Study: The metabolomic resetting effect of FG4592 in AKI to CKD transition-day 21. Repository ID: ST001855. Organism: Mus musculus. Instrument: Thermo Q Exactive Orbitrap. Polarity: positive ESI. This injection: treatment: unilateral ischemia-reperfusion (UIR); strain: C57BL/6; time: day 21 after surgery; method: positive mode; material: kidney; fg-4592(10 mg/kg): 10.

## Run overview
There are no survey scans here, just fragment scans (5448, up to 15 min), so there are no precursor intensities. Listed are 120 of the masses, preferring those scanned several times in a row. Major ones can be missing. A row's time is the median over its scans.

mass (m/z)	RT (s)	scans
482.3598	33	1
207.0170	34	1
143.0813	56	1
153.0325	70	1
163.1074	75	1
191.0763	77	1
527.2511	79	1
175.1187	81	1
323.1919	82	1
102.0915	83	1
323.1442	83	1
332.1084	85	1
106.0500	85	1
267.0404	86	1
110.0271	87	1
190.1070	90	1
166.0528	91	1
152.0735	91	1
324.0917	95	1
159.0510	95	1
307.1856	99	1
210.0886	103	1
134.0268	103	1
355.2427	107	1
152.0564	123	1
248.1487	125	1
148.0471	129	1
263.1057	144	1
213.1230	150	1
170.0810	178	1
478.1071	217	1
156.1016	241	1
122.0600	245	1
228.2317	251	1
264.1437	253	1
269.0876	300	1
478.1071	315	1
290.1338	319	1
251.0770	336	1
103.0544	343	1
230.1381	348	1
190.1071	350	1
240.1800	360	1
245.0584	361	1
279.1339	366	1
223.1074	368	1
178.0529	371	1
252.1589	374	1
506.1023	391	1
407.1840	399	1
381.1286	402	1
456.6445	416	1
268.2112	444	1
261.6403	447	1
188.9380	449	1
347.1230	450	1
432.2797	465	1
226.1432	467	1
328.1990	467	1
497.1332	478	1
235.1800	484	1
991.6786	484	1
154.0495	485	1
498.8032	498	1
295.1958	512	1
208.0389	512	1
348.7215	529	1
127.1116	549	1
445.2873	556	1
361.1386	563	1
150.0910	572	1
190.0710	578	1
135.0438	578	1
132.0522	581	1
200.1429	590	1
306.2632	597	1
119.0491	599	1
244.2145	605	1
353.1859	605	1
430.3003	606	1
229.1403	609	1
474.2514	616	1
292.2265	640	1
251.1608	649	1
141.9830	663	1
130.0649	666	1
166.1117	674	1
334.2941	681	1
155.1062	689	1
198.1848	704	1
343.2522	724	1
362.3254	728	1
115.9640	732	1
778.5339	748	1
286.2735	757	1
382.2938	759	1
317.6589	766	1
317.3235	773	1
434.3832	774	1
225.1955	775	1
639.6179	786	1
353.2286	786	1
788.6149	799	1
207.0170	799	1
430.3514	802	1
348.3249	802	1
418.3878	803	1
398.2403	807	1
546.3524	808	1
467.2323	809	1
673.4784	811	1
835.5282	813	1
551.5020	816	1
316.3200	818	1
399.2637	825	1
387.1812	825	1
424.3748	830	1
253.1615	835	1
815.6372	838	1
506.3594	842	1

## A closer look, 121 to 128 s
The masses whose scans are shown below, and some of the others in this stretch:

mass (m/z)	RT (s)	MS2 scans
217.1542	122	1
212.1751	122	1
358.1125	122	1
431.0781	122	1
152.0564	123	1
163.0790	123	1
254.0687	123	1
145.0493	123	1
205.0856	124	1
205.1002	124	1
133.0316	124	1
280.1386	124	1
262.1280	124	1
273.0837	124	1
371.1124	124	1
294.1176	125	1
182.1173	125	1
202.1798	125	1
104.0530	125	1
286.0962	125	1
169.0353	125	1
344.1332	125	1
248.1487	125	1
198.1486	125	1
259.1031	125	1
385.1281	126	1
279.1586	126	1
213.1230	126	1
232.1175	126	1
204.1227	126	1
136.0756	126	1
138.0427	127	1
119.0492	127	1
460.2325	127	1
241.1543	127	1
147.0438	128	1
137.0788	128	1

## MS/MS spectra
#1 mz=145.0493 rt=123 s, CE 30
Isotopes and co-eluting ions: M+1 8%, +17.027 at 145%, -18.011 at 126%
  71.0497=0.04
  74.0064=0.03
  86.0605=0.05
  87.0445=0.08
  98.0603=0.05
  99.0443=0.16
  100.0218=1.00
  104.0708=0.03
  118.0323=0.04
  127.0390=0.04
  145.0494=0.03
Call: Composition C6H9O4+; not identified further. Some main peaks are unassigned, so the spectrum may be mixed.

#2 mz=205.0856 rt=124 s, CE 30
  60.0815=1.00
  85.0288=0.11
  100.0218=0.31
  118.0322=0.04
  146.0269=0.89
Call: Composition C12H13O3+; not identified further. This scan alone may not settle the call. Some main peaks are unassigned, so the spectrum may be mixed. The spectrum may be mixed.

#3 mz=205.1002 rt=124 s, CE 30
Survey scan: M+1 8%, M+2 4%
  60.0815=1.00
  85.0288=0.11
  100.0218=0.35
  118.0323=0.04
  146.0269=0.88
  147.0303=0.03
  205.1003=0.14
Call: Ion formula probably C8H17N2O2S+. Estimated probability 0.69. Likely class: Carboxylic acids and derivatives.
Candidates for C8H17N2O2S [M]+, with the chance of each: C[N+](C)(C)CC1NC(C(=O)O)CS1 (in silico) (17%) | none of these (83%)

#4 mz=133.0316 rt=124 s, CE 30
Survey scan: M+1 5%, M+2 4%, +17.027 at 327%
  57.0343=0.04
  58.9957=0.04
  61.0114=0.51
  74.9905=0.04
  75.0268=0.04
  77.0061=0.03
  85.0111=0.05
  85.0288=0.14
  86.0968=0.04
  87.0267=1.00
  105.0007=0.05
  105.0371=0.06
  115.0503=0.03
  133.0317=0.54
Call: Ion C5H9O2S+, likely [M+H]+ of C5H8O2S; structure open. Estimated probability 0.93. Likely class: Lactones.
Candidates for C5H8O2S [M+H]+, with the chance of each: 3-methylsulfanyloxolan-2-one, CSC1CCOC1=O (42%) | none of these (58%)

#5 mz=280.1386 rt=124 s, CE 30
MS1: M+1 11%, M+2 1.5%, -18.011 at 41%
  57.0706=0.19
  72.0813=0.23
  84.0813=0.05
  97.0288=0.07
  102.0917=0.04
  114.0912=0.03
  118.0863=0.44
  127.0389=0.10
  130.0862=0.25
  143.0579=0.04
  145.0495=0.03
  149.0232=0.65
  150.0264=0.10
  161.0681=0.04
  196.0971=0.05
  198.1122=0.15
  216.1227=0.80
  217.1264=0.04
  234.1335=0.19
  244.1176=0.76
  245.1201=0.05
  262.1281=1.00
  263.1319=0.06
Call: Ion C11H22NO7+, likely [M+H]+ of C11H21NO7; structure open. Estimated probability 0.97. Likely class: Carboxylic acids and derivatives.
Candidates for C11H21NO7 [M+H]+, with the chance of each: N-(1-Deoxy-1-fructosyl)valine, CC(C)C(NCC1(O)OC(CO)C(O)C1O)C(=O)O (15%) | CC(C)C(NCC(=O)C(O)C(O)C(O)CO)C(=O)O (8%) | N-(1-deoxy-fructopyranos-1-yl)-valine betaine, CC(C)C(NCC1(O)OCC(O)C(O)C1O)C(=O)O (7%) | none of these (70%)

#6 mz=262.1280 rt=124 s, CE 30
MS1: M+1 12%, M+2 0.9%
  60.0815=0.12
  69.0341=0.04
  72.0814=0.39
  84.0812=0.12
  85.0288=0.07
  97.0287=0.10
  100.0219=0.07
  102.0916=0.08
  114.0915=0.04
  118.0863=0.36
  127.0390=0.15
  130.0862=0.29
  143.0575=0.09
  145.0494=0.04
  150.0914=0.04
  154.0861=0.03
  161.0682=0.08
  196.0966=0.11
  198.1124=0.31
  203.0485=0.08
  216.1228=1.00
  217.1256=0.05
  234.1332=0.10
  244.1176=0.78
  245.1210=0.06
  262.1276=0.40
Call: Elutes with scan 5, and together they fit one molecule, C11H21NO7, as [M+H]+ there and [M+H-H2O]+ here. So this ion is probably C11H20NO6+.

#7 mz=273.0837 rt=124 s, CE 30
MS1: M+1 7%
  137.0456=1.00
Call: Ion formula probably C10H9N8O2+. Estimated probability 0.81.

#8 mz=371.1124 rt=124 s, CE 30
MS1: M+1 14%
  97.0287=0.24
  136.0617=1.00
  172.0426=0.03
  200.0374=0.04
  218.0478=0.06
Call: [M+H]+ of C13H18N6O5S, probably s-adenosyl-l-cysteine, Nc1ncnc2c1ncn2C1OC(CSCC(N)C(=O)O)C(O)C1O. Estimated probability 0.72.
Candidates for C13H18N6O5S [M+H]+, with the chance of each: s-adenosyl-l-cysteine, Nc1ncnc2c1ncn2C1OC(CSCC(N)C(=O)O)C(O)C1O (72%) | none of these (28%)

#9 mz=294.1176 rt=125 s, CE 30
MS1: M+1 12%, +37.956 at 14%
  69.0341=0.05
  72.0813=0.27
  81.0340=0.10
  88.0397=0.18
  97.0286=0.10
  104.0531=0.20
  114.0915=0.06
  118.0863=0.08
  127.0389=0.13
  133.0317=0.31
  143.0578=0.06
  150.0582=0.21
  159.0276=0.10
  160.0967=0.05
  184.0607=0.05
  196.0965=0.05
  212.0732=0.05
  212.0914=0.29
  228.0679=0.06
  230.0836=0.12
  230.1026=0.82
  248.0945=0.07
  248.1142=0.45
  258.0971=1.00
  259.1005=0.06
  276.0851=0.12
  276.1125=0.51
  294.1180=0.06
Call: Ion C11H20NO8+, likely [M+H]+ of C11H19NO8; structure open. Estimated probability 0.96. Likely class: Carboxylic acids and derivatives.
Candidates for C11H19NO8 [M+H]+, with the chance of each: CC(C)C(NC(=O)C1OC(O)C(O)C(O)C1O)C(=O)O (in silico) (13%) | none of these (87%)

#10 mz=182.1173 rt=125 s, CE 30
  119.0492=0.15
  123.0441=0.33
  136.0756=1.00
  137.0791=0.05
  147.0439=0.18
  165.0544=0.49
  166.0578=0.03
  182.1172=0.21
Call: Ion C10H16NO2+, likely [M+H]+ of C10H15NO2; structure open. Estimated probability 0.93.
Candidates for C10H15NO2 [M+H]+, with the chance of each: Etilefrine, CCNCC(O)c1cccc(O)c1 (38%) | none of these (62%)

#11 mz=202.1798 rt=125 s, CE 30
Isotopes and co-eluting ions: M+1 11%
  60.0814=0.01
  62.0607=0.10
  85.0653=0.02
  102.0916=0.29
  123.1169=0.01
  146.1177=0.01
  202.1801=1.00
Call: [M+H]+ of C11H23NO2, probably 4-Hydroxy-1-(2-hydroxyethyl)-2,2,6,6-tetramethylpiperidine, CC1(C)CC(O)CC(C)(C)N1CCO. Estimated probability 0.78. Likely class: Piperidines.
Candidates for C11H23NO2 [M+H]+, with the chance of each: 4-Hydroxy-1-(2-hydroxyethyl)-2,2,6,6-tetramethylpiperidine, CC1(C)CC(O)CC(C)(C)N1CCO (78%) | 1-(2-hydroxyethyl)-2,2,5,6-tetramethylpiperidin-4-ol, CC1C(O)CC(C)(C)N(CCO)C1C (4%) | 1-(2-hydroxyethyl)-2,2,5,5-tetramethylpiperidin-4-ol, CC1(C)CN(CCO)C(C)(C)CC1O (4%) | none of these (14%)

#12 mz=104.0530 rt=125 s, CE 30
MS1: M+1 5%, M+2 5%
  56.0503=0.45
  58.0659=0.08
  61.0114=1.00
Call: Composition C4H10NS+; not identified further. Possibly formed in the source. Estimated probability 1.00.

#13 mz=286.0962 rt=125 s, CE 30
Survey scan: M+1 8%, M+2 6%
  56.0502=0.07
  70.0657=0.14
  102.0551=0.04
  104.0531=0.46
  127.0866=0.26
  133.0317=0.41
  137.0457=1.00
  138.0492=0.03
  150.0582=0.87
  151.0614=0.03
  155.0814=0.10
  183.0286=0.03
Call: Candidate ion formulas, none certain: C10H16N5O3S+, score 0.88. If right, neutral C10H15N5O3S, [M+H]+. By mass alone: 155.0814 C7H11N2O2+, 137.0457 C5H5N4O+, 127.0866 C6H11N2O+, 70.0657 C4H8N+.

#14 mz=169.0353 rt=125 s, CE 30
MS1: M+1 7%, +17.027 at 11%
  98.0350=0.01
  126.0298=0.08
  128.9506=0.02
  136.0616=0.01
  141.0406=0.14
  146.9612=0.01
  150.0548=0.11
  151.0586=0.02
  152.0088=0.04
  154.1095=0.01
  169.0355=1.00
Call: [M+H]+ of C5H4N4O3; best candidate, uncertain: Uric acid, O=c1[nH]c(=O)c2[nH]c(O)nc2[nH]1. Estimated probability 0.59. Likely class: Imidazopyrimidines.
Candidates for C5H4N4O3 [M+H]+, with the chance of each: Uric acid, O=c1[nH]c(=O)c2[nH]c(O)nc2[nH]1 (59%) | 2,4-dihydro-1H-pyrazolo[4,3-d]pyrimidine-3,5,7-trione, O=c1[nH]c(=O)c2[nH][nH]c(=O)c2[nH]1 (12%) | 3-hydroxy-7,9-dihydropurine-2,8-dione, O=c1[nH]c2cnc(=O)n(O)c2[nH]1 (4%) | (2,4,6-trioxo-1,3-diazinan-5-yl)cyanamide, N#CNC1C(=O)NC(=O)NC1=O (3%) | none of these (22%)

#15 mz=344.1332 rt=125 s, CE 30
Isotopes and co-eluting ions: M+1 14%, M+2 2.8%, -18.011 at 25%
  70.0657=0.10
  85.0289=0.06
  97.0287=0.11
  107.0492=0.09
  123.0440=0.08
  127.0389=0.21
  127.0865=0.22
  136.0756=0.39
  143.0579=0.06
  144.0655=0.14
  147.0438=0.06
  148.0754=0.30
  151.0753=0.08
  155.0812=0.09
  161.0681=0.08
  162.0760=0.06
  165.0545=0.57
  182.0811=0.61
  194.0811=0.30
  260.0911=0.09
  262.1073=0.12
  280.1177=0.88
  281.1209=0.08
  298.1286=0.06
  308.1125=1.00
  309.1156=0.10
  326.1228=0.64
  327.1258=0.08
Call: [M+H]+ of C15H21NO8; probably N-Fructosyl tyrosine, O=C(O)C(Cc1ccc(O)cc1)NCC1(O)OC(CO)C(O)C1O or a near isomer. Estimated probability 0.87.
Candidates for C15H21NO8 [M+H]+, with the chance of each: N-Fructosyl tyrosine, O=C(O)C(Cc1ccc(O)cc1)NCC1(O)OC(CO)C(O)C1O (23%) | N-(1-deoxy-fructopyranos-1-yl)-tyrosine betaine, O=C(O)C(Cc1ccc(O)cc1)NCC1(O)OCC(O)C(O)C1O (15%) | O=C(O)C(Cc1ccc(O)cc1)NCC(=O)C(O)C(O)C(O)CO (3%) | none of these (59%)

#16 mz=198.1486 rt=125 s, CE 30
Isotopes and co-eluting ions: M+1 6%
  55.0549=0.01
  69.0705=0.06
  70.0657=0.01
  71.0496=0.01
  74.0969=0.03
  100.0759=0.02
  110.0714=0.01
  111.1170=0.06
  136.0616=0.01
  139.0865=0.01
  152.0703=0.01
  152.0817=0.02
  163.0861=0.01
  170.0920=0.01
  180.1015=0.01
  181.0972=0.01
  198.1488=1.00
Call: Ion formula probably C11H20NO2+. Estimated probability 0.63.

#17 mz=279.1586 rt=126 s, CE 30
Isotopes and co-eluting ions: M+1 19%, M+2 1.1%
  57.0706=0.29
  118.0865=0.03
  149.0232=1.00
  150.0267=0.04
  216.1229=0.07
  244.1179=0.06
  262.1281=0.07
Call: Tentatively Dibutyl phthalate, CCCCOC(=O)c1ccccc1C(=O)OCCCC or a related isomer (C16H22O4, [M+H]+). The call may need more than this one scan. Estimated probability 0.55.

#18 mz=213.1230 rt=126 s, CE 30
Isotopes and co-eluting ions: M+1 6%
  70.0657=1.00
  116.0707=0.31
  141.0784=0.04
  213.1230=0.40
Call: Tentatively Pro-Pro, O=C(O)C1CCCN1C(=O)C1CCCN1 or a related isomer (C10H16N2O3, [M+H]+). Estimated probability 0.62. Likely class: Carboxylic acids and derivatives.

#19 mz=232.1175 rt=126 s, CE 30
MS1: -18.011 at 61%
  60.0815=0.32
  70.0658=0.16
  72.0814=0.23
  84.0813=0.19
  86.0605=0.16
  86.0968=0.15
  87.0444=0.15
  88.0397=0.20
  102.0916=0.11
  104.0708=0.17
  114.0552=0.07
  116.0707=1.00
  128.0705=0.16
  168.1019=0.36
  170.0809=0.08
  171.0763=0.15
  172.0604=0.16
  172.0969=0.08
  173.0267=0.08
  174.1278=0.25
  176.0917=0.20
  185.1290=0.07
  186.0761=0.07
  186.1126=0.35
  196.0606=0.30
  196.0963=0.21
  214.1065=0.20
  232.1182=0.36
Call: Ion C10H18NO5+, likely [M+H]+ of C10H17NO5; structure open. Estimated probability 0.94. Likely class: Carboxylic acids and derivatives.

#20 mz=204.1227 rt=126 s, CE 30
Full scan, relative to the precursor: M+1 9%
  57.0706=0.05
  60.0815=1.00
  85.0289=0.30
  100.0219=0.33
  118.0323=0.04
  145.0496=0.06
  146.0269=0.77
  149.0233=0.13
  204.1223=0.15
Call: Composition C9H18NO4+; not identified further. Estimated probability 1.00.

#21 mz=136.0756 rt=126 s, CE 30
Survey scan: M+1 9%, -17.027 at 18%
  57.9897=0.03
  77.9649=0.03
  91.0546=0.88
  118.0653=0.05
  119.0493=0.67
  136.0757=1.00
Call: Composition C8H10NO+; not identified further. Possibly formed in the source. Estimated probability 1.00.

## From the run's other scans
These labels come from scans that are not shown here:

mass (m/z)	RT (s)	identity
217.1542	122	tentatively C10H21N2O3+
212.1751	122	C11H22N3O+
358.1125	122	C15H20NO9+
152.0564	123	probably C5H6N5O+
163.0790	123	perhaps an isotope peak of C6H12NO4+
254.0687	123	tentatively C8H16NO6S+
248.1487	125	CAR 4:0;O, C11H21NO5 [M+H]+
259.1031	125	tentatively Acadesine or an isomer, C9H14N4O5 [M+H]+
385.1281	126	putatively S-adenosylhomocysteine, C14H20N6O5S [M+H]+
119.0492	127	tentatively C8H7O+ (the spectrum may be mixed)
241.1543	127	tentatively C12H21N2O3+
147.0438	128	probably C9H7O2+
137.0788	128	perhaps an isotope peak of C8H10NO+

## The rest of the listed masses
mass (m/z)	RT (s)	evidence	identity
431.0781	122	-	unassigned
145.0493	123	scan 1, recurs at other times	probably C6H9O4+ (the spectrum may be mixed) (perhaps background, or a peak's tail)
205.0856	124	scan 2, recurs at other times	probably C12H13O3+ (the spectrum may be mixed) (perhaps background, or a peak's tail)
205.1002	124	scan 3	tentatively C8H17N2O2S+
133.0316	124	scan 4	probably C5H8O2S [M+H]+
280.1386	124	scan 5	probably C11H21NO7 [M+H]+
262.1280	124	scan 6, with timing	probably [M+H-H2O]+ of the molecule that gives 280.1386 (C11H21NO7)
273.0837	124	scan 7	tentatively C10H9N8O2+
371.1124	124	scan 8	likely s-adenosyl-l-cysteine, C13H18N6O5S [M+H]+
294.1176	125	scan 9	probably C11H19NO8 [M+H]+
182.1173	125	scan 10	probably C10H15NO2 [M+H]+
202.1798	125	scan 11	likely 4-Hydroxy-1-(2-hydroxyethyl)-2,2,6,6-tetramethylpiperidine, C11H23NO2 [M+H]+, usually a lab contaminant
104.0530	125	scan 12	C4H10NS+
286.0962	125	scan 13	unassigned
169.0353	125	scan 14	tentatively Uric acid, C5H4N4O3 [M+H]+
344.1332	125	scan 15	likely N-Fructosyl tyrosine or an isomer, C15H21NO8 [M+H]+
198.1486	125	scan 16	tentatively C11H20NO2+
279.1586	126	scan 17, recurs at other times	tentatively Dibutyl phthalate or an isomer, C16H22O4 [M+H]+, usually a lab contaminant (perhaps background, or a peak's tail)
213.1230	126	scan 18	tentatively Pro-Pro or an isomer, C10H16N2O3 [M+H]+
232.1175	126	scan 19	probably C10H17NO5 [M+H]+
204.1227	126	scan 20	C9H18NO4+
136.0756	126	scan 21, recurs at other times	C8H10NO+ (perhaps background, or a peak's tail)
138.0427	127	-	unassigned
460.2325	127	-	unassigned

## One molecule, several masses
- At 124 s, 2 masses probably come from one molecule, C11H21NO7: 280.1386 [M+H]+ and 262.1280 [M+H-H2O]+.